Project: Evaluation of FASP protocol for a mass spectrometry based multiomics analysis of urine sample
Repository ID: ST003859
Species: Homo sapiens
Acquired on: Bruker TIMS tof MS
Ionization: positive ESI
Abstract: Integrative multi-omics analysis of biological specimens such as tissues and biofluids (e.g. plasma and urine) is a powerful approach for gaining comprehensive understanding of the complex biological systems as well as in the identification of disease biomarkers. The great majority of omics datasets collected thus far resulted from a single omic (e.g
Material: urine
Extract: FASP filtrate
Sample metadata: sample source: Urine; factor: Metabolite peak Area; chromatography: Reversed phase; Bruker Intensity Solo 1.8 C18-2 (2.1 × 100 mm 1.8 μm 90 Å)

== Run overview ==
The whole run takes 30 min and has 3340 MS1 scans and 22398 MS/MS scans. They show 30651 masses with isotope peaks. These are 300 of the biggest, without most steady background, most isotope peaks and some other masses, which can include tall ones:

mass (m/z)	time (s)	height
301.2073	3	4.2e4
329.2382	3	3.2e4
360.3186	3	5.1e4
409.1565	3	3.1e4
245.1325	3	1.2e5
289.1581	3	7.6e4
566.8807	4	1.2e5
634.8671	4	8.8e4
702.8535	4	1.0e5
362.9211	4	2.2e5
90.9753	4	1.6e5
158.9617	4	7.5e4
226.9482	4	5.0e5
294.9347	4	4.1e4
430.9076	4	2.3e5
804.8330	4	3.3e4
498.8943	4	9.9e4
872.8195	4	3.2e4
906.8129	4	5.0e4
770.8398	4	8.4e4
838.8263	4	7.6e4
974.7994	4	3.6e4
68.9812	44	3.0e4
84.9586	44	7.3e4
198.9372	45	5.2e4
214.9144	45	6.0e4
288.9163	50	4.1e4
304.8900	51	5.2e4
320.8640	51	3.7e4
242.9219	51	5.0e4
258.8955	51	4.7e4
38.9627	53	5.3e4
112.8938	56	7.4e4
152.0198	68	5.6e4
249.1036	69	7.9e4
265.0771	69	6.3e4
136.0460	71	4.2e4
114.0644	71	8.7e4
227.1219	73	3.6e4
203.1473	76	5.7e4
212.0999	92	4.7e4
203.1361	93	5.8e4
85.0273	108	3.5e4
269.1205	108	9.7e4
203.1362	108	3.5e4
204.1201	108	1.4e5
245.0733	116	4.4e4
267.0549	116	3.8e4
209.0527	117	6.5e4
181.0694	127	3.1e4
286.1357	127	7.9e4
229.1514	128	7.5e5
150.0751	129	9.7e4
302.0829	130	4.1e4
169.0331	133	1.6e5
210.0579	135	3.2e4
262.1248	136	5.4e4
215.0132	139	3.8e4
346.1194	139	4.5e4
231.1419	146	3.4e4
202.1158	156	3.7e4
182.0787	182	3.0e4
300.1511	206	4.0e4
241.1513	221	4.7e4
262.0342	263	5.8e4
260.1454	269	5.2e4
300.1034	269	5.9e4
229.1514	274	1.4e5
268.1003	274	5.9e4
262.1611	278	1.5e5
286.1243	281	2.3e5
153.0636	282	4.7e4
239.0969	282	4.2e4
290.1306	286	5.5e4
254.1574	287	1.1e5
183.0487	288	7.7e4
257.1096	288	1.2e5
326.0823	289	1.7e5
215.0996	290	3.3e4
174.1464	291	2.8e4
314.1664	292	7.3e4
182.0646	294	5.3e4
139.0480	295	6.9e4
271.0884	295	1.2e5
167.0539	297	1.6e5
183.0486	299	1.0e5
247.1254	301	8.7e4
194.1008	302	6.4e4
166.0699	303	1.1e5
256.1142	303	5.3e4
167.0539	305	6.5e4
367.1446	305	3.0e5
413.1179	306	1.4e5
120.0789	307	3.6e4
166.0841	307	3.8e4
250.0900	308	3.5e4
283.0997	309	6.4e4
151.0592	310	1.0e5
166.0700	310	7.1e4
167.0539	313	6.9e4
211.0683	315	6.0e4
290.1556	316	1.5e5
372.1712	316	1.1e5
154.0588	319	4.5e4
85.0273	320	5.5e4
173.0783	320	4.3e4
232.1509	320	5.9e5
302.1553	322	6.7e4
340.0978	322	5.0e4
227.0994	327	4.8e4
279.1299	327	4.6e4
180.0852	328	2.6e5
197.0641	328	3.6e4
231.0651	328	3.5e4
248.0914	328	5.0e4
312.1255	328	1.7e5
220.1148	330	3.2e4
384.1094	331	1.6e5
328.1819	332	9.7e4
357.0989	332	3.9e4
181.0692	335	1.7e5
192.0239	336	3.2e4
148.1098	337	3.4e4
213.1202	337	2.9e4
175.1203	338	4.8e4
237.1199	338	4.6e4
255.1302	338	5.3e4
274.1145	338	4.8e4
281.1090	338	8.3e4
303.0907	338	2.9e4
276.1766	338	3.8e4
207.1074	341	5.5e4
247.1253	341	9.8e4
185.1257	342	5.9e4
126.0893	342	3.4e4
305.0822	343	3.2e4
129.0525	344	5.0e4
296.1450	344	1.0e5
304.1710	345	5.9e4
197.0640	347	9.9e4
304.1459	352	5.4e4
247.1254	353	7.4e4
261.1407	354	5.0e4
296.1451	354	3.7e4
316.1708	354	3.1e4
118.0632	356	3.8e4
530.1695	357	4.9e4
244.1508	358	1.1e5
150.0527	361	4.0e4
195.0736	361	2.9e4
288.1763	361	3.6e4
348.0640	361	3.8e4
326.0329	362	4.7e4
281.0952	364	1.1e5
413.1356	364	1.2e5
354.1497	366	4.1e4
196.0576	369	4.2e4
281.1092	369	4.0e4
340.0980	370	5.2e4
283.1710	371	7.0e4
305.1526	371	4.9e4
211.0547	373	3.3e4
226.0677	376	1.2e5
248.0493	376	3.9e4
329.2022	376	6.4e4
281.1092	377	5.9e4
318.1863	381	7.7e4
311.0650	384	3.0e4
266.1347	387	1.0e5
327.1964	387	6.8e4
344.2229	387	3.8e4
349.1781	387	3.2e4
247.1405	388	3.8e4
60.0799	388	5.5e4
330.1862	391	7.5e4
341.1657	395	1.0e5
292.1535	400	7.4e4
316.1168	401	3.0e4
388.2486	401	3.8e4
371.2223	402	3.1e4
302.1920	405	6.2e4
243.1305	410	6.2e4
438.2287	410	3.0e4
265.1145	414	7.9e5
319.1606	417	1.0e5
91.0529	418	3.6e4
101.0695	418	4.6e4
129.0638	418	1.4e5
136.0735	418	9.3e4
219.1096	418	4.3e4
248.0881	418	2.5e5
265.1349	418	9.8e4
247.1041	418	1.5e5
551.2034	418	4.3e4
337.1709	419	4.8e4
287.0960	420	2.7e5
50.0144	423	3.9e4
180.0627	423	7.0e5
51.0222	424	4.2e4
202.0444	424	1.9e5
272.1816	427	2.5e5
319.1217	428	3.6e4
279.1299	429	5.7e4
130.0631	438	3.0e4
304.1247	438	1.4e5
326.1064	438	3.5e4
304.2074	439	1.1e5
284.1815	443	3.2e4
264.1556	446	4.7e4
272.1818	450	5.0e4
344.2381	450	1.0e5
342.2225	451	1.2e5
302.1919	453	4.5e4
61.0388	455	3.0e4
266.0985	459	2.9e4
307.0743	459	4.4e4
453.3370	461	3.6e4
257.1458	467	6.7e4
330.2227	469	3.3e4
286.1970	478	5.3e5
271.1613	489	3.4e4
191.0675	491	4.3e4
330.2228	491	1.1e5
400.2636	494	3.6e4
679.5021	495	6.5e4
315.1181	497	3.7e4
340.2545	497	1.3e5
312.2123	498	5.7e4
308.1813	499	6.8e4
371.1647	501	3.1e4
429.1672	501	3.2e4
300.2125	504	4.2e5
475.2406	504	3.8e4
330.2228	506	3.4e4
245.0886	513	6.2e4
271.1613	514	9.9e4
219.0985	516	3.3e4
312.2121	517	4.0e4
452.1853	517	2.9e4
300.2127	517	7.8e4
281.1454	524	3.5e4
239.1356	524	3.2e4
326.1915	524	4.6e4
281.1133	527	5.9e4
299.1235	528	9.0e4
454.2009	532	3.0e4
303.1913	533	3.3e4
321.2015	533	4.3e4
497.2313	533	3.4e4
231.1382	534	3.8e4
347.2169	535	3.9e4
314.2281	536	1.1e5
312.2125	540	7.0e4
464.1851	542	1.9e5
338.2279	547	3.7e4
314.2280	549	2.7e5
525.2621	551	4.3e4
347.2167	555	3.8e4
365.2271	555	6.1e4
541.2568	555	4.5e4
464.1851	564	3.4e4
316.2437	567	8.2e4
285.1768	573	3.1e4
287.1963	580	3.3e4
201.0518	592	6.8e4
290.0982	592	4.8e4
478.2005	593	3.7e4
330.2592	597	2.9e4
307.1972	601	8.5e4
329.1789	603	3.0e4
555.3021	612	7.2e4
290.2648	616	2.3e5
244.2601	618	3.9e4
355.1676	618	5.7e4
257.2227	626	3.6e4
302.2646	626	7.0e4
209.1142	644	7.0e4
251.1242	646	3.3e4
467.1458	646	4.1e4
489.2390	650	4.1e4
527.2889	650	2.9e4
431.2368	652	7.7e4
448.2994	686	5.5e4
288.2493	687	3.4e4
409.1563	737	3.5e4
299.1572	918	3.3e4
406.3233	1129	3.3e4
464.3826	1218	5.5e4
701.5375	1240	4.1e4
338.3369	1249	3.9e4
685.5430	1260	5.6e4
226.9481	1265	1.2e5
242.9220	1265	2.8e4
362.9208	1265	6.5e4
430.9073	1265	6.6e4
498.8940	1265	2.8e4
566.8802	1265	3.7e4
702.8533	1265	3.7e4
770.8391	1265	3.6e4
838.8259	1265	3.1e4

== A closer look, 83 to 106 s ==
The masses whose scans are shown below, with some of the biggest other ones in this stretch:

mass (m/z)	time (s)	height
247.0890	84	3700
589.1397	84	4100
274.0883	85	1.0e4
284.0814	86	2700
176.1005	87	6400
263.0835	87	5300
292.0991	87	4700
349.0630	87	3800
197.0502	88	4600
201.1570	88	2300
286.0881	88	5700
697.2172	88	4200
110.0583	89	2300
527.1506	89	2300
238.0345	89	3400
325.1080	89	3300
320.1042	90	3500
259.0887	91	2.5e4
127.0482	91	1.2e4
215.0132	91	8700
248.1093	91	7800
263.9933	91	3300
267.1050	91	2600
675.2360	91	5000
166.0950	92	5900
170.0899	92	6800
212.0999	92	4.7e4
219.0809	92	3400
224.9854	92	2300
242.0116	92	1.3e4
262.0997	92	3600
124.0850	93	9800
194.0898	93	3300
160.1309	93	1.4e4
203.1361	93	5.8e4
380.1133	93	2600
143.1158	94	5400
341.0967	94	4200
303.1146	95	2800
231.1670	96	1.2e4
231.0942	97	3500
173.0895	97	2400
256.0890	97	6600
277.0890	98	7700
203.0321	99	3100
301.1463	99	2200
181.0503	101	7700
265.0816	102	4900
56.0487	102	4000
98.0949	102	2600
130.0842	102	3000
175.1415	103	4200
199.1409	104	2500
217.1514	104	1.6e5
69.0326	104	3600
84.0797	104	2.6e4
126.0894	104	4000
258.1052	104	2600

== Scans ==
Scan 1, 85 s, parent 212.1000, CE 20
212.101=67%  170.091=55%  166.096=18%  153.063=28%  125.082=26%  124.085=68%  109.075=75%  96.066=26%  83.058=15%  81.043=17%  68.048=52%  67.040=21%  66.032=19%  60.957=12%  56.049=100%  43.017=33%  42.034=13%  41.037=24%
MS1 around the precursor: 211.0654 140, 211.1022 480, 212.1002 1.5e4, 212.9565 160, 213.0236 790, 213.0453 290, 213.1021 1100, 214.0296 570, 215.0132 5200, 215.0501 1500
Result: C9H14N3O3+; most likely C9H13N3O3 as [M+H]+. No structure assigned. (p = 0.95).
Candidates for C9H13N3O3 [M+H]+, with the chance of each: N-Acetyl-1-methyl-histidine, CC(=O)NC(Cc1cn(C)cn1)C(=O)O 0.33; N-Acetyl-3-methylhistidine, CC(=O)NC(Cc1cncn1C)C(=O)O 0.04; other 0.63
Peak assignments: 41.037 = C3H5+; 42.034 = C2H4N+; 43.017 = C2H3O+; 56.049 = C3H6N+; 66.032 = C4H4N+; 68.048 = C4H6N+; 81.043 = C4H5N2+; 83.058 = C4H7N2+; 109.075 = C6H9N2+; 124.085 = C6H10N3+ loss of C3H4O3; 166.096 = C8H12N3O+ loss of CH2O2; 170.091 = C7H12N3O2+ loss of C2H2O; 212.101 = C9H14N3O3+ (precursor)

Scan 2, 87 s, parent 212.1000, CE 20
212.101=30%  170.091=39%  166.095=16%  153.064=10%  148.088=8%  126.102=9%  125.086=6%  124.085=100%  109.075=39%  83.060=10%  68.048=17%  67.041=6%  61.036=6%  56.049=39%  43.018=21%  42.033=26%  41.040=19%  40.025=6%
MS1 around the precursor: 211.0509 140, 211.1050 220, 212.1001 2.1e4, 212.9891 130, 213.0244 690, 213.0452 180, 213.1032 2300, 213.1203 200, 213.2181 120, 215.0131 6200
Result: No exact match. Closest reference: N-Acetylhistidine, CC(=O)NC(Cc1c[nH]cn1)C(=O)O ([M+H]+ 198.0873), shifted by +14.0157 (+CH2). 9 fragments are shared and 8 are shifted. Ion C9H14N3O3+, neutral C9H13N3O3. The formula is firmer than the structure.
Peak assignments: 41.040 = C3H5+; 42.033 = C2H4N+; 43.018 = C2H3O+; 56.049 = C3H6N+; 68.048 = C4H6N+; 83.060 = C4H7N2+; 109.075 = C6H9N2+; 124.085 = C6H10N3+ loss of C3H4O3; 166.095 = C8H12N3O+ loss of CH2O2; 170.091 = C7H12N3O2+ loss of C2H2O; 212.101 = C9H14N3O3+ (precursor)

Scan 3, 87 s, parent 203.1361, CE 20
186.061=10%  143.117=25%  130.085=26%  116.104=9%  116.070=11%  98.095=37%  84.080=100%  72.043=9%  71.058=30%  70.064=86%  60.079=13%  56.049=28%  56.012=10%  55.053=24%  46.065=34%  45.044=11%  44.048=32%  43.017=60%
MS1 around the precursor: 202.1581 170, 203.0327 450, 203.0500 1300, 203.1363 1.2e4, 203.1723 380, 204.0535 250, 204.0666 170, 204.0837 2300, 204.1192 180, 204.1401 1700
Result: C9H19N2O3+; most likely C9H18N2O3 as [M+H]+. No structure assigned. (p = 0.95).
Candidates for C9H18N2O3 [M+H]+, with the chance of each: N2-acetyl,N6-methyllysine, CNCCCCC(NC(C)=O)C(=O)O 0.21; other 0.79
Peak assignments: 43.017 = C2H3O+; 44.048 = C2H6N+; 46.065 = C2H8N+; 55.053 = C4H7+; 56.012 = C2H2NO+; 56.049 = C3H6N+; 60.079 = C3H10N+; 70.064 = C4H8N+; 71.058 = C3H7N2+; 72.043 = C3H6NO+; 84.080 = C5H10N+; 98.095 = C6H12N+; 116.070 = C5H10NO2+ loss of C4H9NO; 130.085 = C6H12NO2+ loss of C3H7NO; 143.117 = C7H15N2O+ loss of C2H4O2

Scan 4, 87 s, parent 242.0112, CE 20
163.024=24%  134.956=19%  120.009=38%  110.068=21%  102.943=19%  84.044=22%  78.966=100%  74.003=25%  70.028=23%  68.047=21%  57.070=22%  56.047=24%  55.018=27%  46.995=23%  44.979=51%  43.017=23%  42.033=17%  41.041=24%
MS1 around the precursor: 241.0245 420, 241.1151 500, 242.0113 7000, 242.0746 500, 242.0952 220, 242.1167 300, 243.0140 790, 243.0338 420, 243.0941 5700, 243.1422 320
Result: C6H12NO5S2+; most likely C6H11NO5S2 as [M+H]+. No structure assigned. A better scan would help confirm this. (p = 0.90).
Candidates for C6H11NO5S2 [M+H]+, with the chance of each: 3-Mercaptolactate-cysteine disulfide, NC(CSSCC(O)C(=O)O)C(=O)O 0.27; other 0.73
Peak assignments: 42.033 = C2H4N+; 43.017 = C2H3O+; 44.979 = CHS+; 46.995 = CH3S+; 55.018 = C3H3O+; 56.047 = C3H6N+; 57.070 = C4H9+; 68.047 = C4H6N+; 70.028 = C3H4NO+; 78.966 = CH3S2+; 84.044 = C4H6NO+; 134.956 = C3H3O2S2+

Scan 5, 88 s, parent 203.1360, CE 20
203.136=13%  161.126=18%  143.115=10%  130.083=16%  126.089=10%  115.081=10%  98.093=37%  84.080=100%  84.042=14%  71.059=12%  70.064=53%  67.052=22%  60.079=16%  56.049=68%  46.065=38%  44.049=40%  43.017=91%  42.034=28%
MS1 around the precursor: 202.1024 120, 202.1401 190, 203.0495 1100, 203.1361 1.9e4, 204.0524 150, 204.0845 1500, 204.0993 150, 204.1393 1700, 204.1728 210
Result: C9H19N2O3+; most likely C9H18N2O3 as [M+H]+. No structure assigned. (p = 0.95).
Candidates for C9H18N2O3 [M+H]+, with the chance of each: N2-acetyl,N6-methyllysine, CNCCCCC(NC(C)=O)C(=O)O 0.21; other 0.79
Peak assignments: 42.034 = C2H4N+; 43.017 = C2H3O+; 44.049 = C2H6N+; 46.065 = C2H8N+; 56.049 = C3H6N+; 60.079 = C3H10N+; 67.052 = C5H7+; 70.064 = C4H8N+; 71.059 = C3H7N2+; 84.080 = C5H10N+; 126.089 = C7H12NO+ loss of C2H7NO2; 203.136 = C9H19N2O3+ (precursor)

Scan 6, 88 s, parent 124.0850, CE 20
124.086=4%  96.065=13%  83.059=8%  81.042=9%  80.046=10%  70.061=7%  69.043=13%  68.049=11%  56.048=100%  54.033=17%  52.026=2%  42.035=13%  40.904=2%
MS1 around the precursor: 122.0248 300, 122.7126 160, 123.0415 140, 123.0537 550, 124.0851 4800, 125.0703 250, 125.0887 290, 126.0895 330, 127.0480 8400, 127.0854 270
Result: Elutes with scan 1, which has this ion among its fragments, so it may be a piece formed before the scan. Without that clue: C6H10N3+; most likely C6H9N3 as [M+H]+. No structure assigned. (p = 0.96).
Peak assignments: 42.035 = C2H4N+ loss of C4H6N2; 54.033 = C3H4N+ loss of C3H6N2; 56.048 = C3H6N+ loss of C3H4N2; 68.049 = C4H6N+ loss of C2H4N2; 69.043 = C3H5N2+ loss of C3H5N; 83.059 = C4H7N2+ loss of C2H3N; 124.086 = C6H10N3+ (precursor)

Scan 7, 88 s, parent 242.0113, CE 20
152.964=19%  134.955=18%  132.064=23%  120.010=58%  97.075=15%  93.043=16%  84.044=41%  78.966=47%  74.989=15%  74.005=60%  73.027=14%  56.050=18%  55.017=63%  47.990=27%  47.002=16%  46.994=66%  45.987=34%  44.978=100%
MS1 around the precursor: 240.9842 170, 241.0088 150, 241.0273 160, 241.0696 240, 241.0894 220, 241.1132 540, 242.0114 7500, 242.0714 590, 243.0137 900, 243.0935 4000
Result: C6H12NO5S2+; most likely C6H11NO5S2 as [M+H]+. No structure assigned. (p = 0.95).
Candidates for C6H11NO5S2 [M+H]+, with the chance of each: 3-Mercaptolactate-cysteine disulfide, NC(CSSCC(O)C(=O)O)C(=O)O 0.33; other 0.67
Peak assignments: 44.978 = CHS+; 46.994 = CH3S+; 55.017 = C3H3O+; 56.050 = C3H6N+; 73.027 = C3H5O2+; 74.005 = C2H4NS+; 74.989 = C2H3OS+; 78.966 = CH3S2+; 84.044 = C4H6NO+; 120.010 = C3H6NO2S+; 132.064 = C5H10NO3+; 134.955 = C3H3O2S2+

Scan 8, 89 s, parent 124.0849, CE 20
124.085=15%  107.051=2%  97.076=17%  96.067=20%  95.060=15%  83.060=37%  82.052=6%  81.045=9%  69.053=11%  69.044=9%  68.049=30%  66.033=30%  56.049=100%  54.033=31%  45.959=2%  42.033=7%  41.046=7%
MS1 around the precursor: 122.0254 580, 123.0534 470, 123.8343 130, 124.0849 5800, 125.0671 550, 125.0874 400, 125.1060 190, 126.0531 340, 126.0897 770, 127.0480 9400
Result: Appears at about the same time as scan 1, whose fragments include this mass, so it may be a piece broken off in the ion source. From this scan alone: The ion is C6H10N3+. (p = 1.00).
Peak assignments: 42.033 = C2H4N+ loss of C4H6N2; 54.033 = C3H4N+ loss of C3H6N2; 56.049 = C3H6N+ loss of C3H4N2; 66.033 = C4H4N+ loss of C2H6N2; 68.049 = C4H6N+ loss of C2H4N2; 69.044 = C3H5N2+ loss of C3H5N; 81.045 = C4H5N2+ loss of C2H5N; 83.060 = C4H7N2+ loss of C2H3N; 95.060 = C5H7N2+ loss of CH3N; 97.076 = C5H9N2+ loss of HCN; 124.085 = C6H10N3+ (precursor)

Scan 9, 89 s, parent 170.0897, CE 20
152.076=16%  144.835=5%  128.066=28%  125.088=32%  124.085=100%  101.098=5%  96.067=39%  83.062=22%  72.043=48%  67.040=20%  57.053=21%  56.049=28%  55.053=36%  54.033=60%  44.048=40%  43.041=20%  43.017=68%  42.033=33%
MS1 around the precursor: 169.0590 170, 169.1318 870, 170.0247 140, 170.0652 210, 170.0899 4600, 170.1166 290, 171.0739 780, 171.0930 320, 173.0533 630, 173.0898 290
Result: Appears at about the same time as scan 1, which has this ion among its fragments, so it may be a piece broken off in the ion source. From this scan alone: Likely 1-Methyl-L-histidine, Cn1cnc(CC(N)C(=O)O)c1 (C7H11N3O2, [M+H]+). A better scan would help confirm this. (p = 0.79).
Candidates for C7H11N3O2 [M+H]+, with the chance of each: 1-Methyl-L-histidine, Cn1cnc(CC(N)C(=O)O)c1 0.79; other 0.21
Peak assignments: 42.033 = C2H4N+; 43.017 = C2H3O+; 44.048 = C2H6N+; 54.033 = C3H4N+; 55.053 = C4H7+; 56.049 = C3H6N+; 72.043 = C3H6NO+ loss of C4H6N2O; 124.085 = C6H10N3+ loss of CH2O2

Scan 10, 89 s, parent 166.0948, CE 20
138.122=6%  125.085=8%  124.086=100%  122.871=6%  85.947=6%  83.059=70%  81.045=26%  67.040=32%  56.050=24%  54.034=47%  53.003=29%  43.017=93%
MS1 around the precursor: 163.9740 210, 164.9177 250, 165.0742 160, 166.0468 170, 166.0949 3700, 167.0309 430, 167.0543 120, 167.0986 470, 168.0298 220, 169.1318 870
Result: Appears at about the same time as scan 1, whose fragments include this mass, so it may be a piece formed before the scan. From this scan alone: Tentative composition C8H12N3O+. A better scan would help confirm this. (p = 0.80).
Peak assignments: 43.017 = C2H3O+; 53.003 = C3HO+; 54.034 = C3H4N+; 56.050 = C3H6N+; 81.045 = C4H5N2+ loss of C4H7NO; 83.059 = C4H7N2+ loss of C4H5NO; 124.086 = C6H10N3+ loss of C2H2O

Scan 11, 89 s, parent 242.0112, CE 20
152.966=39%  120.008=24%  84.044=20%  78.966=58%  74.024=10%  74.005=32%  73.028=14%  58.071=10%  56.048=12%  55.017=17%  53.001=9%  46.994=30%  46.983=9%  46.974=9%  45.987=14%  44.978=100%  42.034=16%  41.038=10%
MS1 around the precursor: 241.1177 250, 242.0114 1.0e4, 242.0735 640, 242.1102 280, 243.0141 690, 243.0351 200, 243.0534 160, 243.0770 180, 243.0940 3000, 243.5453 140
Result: C6H12NO5S2+; most likely C6H11NO5S2 as [M+H]+. No structure assigned. (p = 0.95).
Candidates for C6H11NO5S2 [M+H]+, with the chance of each: 3-Mercaptolactate-cysteine disulfide, NC(CSSCC(O)C(=O)O)C(=O)O 0.33; other 0.67
Peak assignments: 41.038 = C3H5+; 42.034 = C2H4N+; 44.978 = CHS+; 46.994 = CH3S+; 53.001 = C3HO+; 55.017 = C3H3O+; 56.048 = C3H6N+; 73.028 = C3H5O2+; 74.005 = C2H4NS+; 74.024 = C2H4NO2+; 78.966 = CH3S2+; 84.044 = C4H6NO+; 152.966 = C3H5O3S2+ loss of C3H7NO2

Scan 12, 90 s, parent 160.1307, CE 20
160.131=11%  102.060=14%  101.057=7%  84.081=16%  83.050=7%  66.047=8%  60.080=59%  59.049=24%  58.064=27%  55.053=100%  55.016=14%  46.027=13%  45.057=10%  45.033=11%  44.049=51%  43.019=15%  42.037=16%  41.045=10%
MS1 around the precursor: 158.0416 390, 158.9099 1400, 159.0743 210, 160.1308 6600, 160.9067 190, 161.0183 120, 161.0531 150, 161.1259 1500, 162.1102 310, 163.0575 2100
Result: Tentative composition C8H18NO2+. (p = 0.76).
Peak assignments: 43.019 = C2H3O+; 44.049 = C2H6N+; 45.033 = C2H5O+; 46.027 = CH4NO+; 55.053 = C4H7+; 58.064 = C3H8N+; 59.049 = C3H7O+; 60.080 = C3H10N+; 83.050 = C5H7O+; 84.081 = C5H10N+ loss of C3H8O2; 101.057 = C5H9O2+ loss of C3H9N; 160.131 = C8H18NO2+ (precursor)

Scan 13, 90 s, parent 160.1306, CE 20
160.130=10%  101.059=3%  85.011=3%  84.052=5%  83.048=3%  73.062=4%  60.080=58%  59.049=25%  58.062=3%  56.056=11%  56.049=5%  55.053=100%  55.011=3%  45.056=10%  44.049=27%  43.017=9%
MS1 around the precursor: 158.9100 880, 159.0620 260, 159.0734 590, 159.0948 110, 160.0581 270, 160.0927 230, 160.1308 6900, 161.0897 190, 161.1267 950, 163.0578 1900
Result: The ion is C8H18NO2+. (p = 1.00).
Peak assignments: 43.017 = C2H3O+; 44.049 = C2H6N+; 55.053 = C4H7+; 56.049 = C3H6N+; 59.049 = C3H7O+; 60.080 = C3H10N+

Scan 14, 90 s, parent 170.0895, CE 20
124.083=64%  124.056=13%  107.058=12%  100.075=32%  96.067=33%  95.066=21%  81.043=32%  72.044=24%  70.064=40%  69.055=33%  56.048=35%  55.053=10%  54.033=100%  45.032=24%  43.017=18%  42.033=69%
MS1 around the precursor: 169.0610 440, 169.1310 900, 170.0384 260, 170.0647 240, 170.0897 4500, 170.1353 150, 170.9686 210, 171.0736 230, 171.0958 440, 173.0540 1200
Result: Comes out with scan 1, which has this ion among its fragments, so it may be a piece broken off in the ion source. From this scan alone: C7H12N3O2+; most likely C7H11N3O2 as [M+H]+. No structure assigned. A better scan would help confirm this. (p = 0.75).
Candidates for C7H11N3O2 [M+H]+, with the chance of each: 1-Methyl-L-histidine, Cn1cnc(CC(N)C(=O)O)c1 0.22; aminozooanemonin, Cn1cc(CC(=O)[O-])[n+](C)c1N 0.08; 3-methylhistidine, Cn1cncc1CC(N)C(=O)O 0.05; other 0.65
Peak assignments: 42.033 = C2H4N+; 43.017 = C2H3O+; 54.033 = C3H4N+; 55.053 = C4H7+; 56.048 = C3H6N+; 70.064 = C4H8N+; 72.044 = C3H6NO+ loss of C4H6N2O; 81.043 = C4H5N2+ loss of C3H7NO2; 100.075 = C5H10NO+ loss of C2H2N2O

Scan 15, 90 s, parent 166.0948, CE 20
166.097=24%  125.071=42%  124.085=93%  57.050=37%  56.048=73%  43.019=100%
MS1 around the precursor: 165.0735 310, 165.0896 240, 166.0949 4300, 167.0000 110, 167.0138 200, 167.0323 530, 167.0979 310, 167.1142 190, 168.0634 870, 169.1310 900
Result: Appears at about the same time as scan 1, which has this ion among its fragments, so it may be a piece broken off in the ion source. From this scan alone: Tentative composition C8H12N3O+. A better scan would help confirm this. (p = 0.82).
Peak assignments: 43.019 = C2H3O+; 56.048 = C3H6N+; 124.085 = C6H10N3+ loss of C2H2O; 125.071 = C6H9N2O+ loss of C2H3N; 166.097 = C8H12N3O+ (precursor)

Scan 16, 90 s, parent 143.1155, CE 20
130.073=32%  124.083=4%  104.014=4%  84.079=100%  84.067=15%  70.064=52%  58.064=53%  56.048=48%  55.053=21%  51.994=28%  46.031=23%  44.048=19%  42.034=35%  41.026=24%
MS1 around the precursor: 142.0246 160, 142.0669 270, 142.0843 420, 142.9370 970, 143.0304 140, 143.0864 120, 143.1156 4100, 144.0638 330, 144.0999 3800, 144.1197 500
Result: The ion is C7H15N2O+. A better scan would help confirm this. (p = 0.92).
Peak assignments: 42.034 = C2H4N+; 44.048 = C2H6N+ loss of C5H9NO; 55.053 = C4H7+ loss of C3H8N2O; 56.048 = C3H6N+ loss of C4H9NO; 58.064 = C3H8N+ loss of C4H7NO; 70.064 = C4H8N+ loss of C3H7NO; 84.079 = C5H10N+ loss of C2H5NO

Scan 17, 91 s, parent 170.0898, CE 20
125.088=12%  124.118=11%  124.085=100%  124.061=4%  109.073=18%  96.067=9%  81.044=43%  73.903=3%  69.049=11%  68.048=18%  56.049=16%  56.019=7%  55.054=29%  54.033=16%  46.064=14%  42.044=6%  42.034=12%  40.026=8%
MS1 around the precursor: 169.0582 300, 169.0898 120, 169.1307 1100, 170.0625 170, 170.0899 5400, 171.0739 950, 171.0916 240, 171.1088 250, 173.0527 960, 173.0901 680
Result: Elutes with scan 1, whose fragments include this mass, so it may be a piece formed before the scan. Going by this scan only: Tentative composition C7H12N3O2+. Possibly formed in the source. (p = 0.52).
Peak assignments: 42.034 = C2H4N+; 46.064 = C2H8N+; 54.033 = C3H4N+; 55.054 = C4H7+; 56.049 = C3H6N+; 68.048 = C4H6N+; 81.044 = C4H5N2+ loss of C3H7NO2; 124.085 = C6H10N3+ loss of CH2O2

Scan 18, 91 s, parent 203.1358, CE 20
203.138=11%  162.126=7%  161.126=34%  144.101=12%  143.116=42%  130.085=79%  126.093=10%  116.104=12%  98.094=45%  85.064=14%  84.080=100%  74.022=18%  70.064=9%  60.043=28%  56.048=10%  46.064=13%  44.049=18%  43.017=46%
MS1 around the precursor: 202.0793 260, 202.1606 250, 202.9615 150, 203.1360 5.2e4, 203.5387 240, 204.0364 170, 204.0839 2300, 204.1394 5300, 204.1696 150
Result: The ion is C9H19N2O3+. (p = 1.00). Class: Carboxylic acids and derivatives.
Peak assignments: 43.017 = C2H3O+; 44.049 = C2H6N+; 46.064 = C2H8N+; 56.048 = C3H6N+; 60.043 = C2H6NO+; 70.064 = C4H8N+; 74.022 = C2H4NO2+; 84.080 = C5H10N+; 85.064 = C5H9O+; 98.094 = C6H12N+; 130.085 = C6H12NO2+ loss of C3H7NO; 143.116 = C7H15N2O+ loss of C2H4O2; 144.101 = C7H14NO2+ loss of C2H5NO; 161.126 = C7H17N2O2+ loss of C2H2O; 203.138 = C9H19N2O3+ (precursor)

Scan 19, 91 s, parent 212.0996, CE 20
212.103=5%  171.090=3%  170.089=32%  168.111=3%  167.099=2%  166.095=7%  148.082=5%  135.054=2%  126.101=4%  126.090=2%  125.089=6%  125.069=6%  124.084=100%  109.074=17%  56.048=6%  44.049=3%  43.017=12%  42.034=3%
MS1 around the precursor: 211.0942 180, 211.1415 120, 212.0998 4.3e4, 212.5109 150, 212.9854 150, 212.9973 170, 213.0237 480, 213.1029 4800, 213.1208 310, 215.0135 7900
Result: C9H14N3O3+; most likely C9H13N3O3 as [M+H]+. No structure assigned. (p = 0.95).
Peak assignments: 43.017 = C2H3O+; 56.048 = C3H6N+; 109.074 = C6H9N2+; 124.084 = C6H10N3+ loss of C3H4O3; 125.069 = C6H9N2O+ loss of C3H5NO2; 126.101 = C6H12N3+ loss of C3H2O3; 166.095 = C8H12N3O+ loss of CH2O2; 212.103 = C9H14N3O3+ (precursor)

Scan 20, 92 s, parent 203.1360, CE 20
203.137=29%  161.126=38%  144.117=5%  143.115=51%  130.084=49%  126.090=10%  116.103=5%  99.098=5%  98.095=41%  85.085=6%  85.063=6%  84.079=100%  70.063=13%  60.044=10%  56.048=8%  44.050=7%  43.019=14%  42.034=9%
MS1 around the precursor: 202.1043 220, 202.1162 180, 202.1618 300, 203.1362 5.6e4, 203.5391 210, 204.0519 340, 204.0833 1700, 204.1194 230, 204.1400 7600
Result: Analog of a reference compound (CCCNCCCCC(NC(C)=O)C(=O)O); mass difference -28.0313, -C2H4. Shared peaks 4, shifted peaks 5. Formula C9H18N2O3, [M+H]+. Treat the relationship as a lead only.
Peak assignments: 56.048 = C3H6N+; 84.079 = C5H10N+; 85.063 = C5H9O+; 98.095 = C6H12N+; 126.090 = C7H12NO+ loss of C2H7NO2; 130.084 = C6H12NO2+ loss of C3H7NO; 143.115 = C7H15N2O+ loss of C2H4O2; 161.126 = C7H17N2O2+ loss of C2H2O; 203.137 = C9H19N2O3+ (precursor)

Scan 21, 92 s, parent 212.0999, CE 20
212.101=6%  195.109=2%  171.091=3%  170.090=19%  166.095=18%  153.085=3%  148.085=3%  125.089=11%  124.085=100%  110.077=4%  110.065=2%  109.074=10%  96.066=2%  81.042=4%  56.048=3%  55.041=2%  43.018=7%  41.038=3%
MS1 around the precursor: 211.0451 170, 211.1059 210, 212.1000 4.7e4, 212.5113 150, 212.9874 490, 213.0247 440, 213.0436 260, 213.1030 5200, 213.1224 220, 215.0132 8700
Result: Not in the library, but it fragments like N-Acetylhistidine (CC(=O)NC(Cc1c[nH]cn1)C(=O)O) offset by +14.0157 = +CH2. (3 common, 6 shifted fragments) So [M+H]+ of C9H13N3O3. The scaffold is a hypothesis.
Peak assignments: 43.018 = C2H3O+; 56.048 = C3H6N+; 81.042 = C4H5N2+; 109.074 = C6H9N2+; 124.085 = C6H10N3+ loss of C3H4O3; 148.085 = C8H10N3+ loss of CH2O2 + H2O; 166.095 = C8H12N3O+ loss of CH2O2; 170.090 = C7H12N3O2+ loss of C2H2O; 212.101 = C9H14N3O3+ (precursor)

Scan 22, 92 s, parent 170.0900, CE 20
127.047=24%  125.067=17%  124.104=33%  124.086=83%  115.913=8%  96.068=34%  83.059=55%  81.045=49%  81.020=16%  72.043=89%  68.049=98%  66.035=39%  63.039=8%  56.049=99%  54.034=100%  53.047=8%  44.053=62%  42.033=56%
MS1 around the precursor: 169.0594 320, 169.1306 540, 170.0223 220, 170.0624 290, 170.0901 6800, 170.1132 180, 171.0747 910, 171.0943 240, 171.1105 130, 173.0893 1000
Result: Elutes with scan 1, whose fragments include this mass, so it may be a piece broken off in the ion source. Going by this scan only: The ion is C7H12N3O2+. Possibly formed in the source. (p = 0.93).
Peak assignments: 42.033 = C2H4N+; 54.034 = C3H4N+; 56.049 = C3H6N+; 66.035 = C4H4N+; 68.049 = C4H6N+; 72.043 = C3H6NO+ loss of C4H6N2O; 81.045 = C4H5N2+ loss of C3H7NO2; 83.059 = C4H7N2+ loss of C3H5NO2; 124.086 = C6H10N3+ loss of CH2O2

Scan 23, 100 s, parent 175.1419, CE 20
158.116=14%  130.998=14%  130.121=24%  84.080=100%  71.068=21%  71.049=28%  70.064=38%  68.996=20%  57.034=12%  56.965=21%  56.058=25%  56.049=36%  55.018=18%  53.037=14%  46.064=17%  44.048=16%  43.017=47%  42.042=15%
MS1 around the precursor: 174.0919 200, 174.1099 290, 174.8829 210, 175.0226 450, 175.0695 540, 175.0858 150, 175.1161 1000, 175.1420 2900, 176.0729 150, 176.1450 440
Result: Tentative composition C8H19N2O2+. Possibly formed in the source. (p = 0.81).
Peak assignments: 43.017 = C2H3O+; 44.048 = C2H6N+; 46.064 = C2H8N+; 53.037 = C4H5+; 55.018 = C3H3O+; 56.049 = C3H6N+; 57.034 = C3H5O+; 68.996 = C3HO2+; 70.064 = C4H8N+; 71.049 = C4H7O+; 84.080 = C5H10N+ loss of C3H9NO2; 130.121 = C7H16NO+ loss of CH3NO; 158.116 = C8H16NO2+ loss of NH3

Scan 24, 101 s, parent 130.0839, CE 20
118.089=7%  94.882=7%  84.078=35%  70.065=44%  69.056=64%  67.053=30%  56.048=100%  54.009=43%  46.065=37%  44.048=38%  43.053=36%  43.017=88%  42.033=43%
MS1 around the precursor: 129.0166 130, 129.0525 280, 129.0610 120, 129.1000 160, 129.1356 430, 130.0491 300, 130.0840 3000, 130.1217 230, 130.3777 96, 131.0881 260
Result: Tentative composition C6H12NO2+. Possibly formed in the source. (p = 0.63).
Peak assignments: 42.033 = C2H4N+ loss of C4H8O2; 43.017 = C2H3O+ loss of C4H9NO; 43.053 = C3H7+ loss of C3H5NO2; 44.048 = C2H6N+ loss of C4H6O2; 46.065 = C2H8N+ loss of C4H4O2; 56.048 = C3H6N+ loss of C3H6O2; 67.053 = C5H7+ loss of CH5NO2; 70.065 = C4H8N+ loss of C2H4O2

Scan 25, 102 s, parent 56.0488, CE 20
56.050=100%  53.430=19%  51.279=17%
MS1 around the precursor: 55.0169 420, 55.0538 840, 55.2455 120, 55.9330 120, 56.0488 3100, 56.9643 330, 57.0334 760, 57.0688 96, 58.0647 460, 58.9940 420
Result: Tentative composition C3H6N+. Possibly formed in the source.

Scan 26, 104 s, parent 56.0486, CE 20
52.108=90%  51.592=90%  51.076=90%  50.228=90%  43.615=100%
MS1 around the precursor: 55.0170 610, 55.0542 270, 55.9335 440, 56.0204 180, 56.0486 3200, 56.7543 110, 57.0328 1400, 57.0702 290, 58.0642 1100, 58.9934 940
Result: Tentative composition C3H6N+. Possibly formed in the source. Much of the strong signal is not assigned to this ion.

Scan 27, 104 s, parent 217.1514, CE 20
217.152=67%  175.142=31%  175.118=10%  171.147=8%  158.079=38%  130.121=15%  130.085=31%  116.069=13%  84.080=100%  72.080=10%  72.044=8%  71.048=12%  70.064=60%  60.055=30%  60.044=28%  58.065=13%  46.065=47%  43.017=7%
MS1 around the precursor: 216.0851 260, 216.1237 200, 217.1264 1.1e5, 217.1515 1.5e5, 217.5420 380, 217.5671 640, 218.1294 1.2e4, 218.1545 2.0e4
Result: Likely N2-acetyl,N6,N6-dimethyllysine, CC(=O)NC(CCCCN(C)C)C(=O)O (C10H20N2O3, [M+H]+). (p = 0.71). Class: Carboxylic acids and derivatives.
Candidates for C10H20N2O3 [M+H]+, with the chance of each: N2-acetyl,N6,N6-dimethyllysine, CC(=O)NC(CCCCN(C)C)C(=O)O 0.71; other 0.29
Peak assignments: 43.017 = C2H3O+; 46.065 = C2H8N+; 58.065 = C3H8N+ dimethyliminium; 60.044 = C2H6NO+; 70.064 = C4H8N+; 71.048 = C4H7O+; 72.044 = C3H6NO+; 72.080 = C4H10N+ (piece *CCN(C)C); 84.080 = C5H10N+; 116.069 = C5H10NO2+; 130.085 = C6H12NO2+ loss of C4H9NO; 130.121 = C7H16NO+ loss of C3H5NO2; 158.079 = C7H12NO3+ (piece *CCCC(NC(C)=O)C(=O)O); 171.147 = C9H19N2O+ loss of CH2O2; 175.142 = C8H19N2O2+ loss of C2H2O; 217.152 = C10H21N2O3+ (precursor)

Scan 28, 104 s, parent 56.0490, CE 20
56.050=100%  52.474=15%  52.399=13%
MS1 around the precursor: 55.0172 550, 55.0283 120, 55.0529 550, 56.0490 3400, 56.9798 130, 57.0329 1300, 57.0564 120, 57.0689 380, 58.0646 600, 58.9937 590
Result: Tentative composition C3H6N+. Possibly formed in the source.

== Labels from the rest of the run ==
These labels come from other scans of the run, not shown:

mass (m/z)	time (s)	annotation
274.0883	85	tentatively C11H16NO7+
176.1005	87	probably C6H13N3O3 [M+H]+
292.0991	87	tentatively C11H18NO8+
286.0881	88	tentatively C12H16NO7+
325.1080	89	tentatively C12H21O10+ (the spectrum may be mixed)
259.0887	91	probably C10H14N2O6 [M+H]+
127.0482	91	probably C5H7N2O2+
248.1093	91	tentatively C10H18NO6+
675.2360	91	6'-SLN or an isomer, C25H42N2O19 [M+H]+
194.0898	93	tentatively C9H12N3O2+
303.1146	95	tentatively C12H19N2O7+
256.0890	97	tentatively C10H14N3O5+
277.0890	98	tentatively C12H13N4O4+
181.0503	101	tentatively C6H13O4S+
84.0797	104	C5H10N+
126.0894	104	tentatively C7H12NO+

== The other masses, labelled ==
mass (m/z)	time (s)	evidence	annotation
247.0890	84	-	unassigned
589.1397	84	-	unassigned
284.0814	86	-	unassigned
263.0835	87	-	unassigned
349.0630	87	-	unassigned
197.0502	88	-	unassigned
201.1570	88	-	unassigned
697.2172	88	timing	probably [M+Na]+ of the molecule that gives 675.2360 (6'-SLN or an isomer)
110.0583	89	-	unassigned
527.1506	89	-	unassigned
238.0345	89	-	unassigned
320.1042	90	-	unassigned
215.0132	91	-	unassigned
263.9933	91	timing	probably [M+Na]+ of the molecule that gives 242.0116 (C6H11NO5S2)
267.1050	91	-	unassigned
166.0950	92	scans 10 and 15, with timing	C8H12N3O+, probably an in-source fragment of the molecule that gives 212.0999 (C9H13N3O3)
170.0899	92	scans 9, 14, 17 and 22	likely 1-Methyl-L-histidine, C7H11N3O2 [M+H]+
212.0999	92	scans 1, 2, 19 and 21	probably C9H13N3O3 [M+H]+
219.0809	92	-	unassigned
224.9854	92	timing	probably [M+H-NH3]+ of the molecule that gives 242.0116 (C6H11NO5S2)
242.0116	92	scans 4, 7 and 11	probably C6H11NO5S2 [M+H]+
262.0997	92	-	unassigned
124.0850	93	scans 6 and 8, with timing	C6H10N3+, probably an in-source fragment of the molecule that gives 170.0899 (likely 1-Methyl-L-histidine)
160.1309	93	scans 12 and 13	tentatively C8H18NO2+
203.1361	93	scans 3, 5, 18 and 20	probably C9H18N2O3 [M+H]+
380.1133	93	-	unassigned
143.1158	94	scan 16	probably C7H15N2O+
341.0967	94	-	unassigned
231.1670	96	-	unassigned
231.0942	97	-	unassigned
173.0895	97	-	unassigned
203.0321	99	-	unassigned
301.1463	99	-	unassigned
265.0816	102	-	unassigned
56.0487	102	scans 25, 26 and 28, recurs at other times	tentatively C3H6N+ (perhaps background, or a peak's tail)
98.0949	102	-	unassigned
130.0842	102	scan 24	tentatively C6H12NO2+
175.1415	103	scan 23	tentatively C8H19N2O2+
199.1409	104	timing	probably [M+H-H2O]+ of the molecule that gives 217.1514 (likely N2-acetyl,N6,N6-dimethyllysine)
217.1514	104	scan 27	likely N2-acetyl,N6,N6-dimethyllysine, C10H20N2O3 [M+H]+
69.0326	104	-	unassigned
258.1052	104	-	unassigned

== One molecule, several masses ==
- At 91 s, 2 masses probably come from one molecule, 6'-SLN or an isomer (C25H42N2O19): 675.2360 [M+H]+ and 697.2172 [M+Na]+.
- At 92 s, 2 masses probably come from one molecule, likely 1-Methyl-L-histidine (C7H11N3O2): 170.0899 [M+H]+ and 124.0850 fragment.
- At 92 s, 2 masses probably come from one molecule, C9H13N3O3: 212.0999 [M+H]+ and 166.0950 fragment.
- At 92 s, 3 masses probably come from one molecule, C6H11NO5S2: 242.0116 [M+H]+, 263.9933 [M+Na]+ and 224.9854 [M+H-NH3]+.
- At 104 s, 2 masses probably come from one molecule, likely N2-acetyl,N6,N6-dimethyllysine (C10H20N2O3): 217.1514 [M+H]+ and 199.1409 [M+H-H2O]+.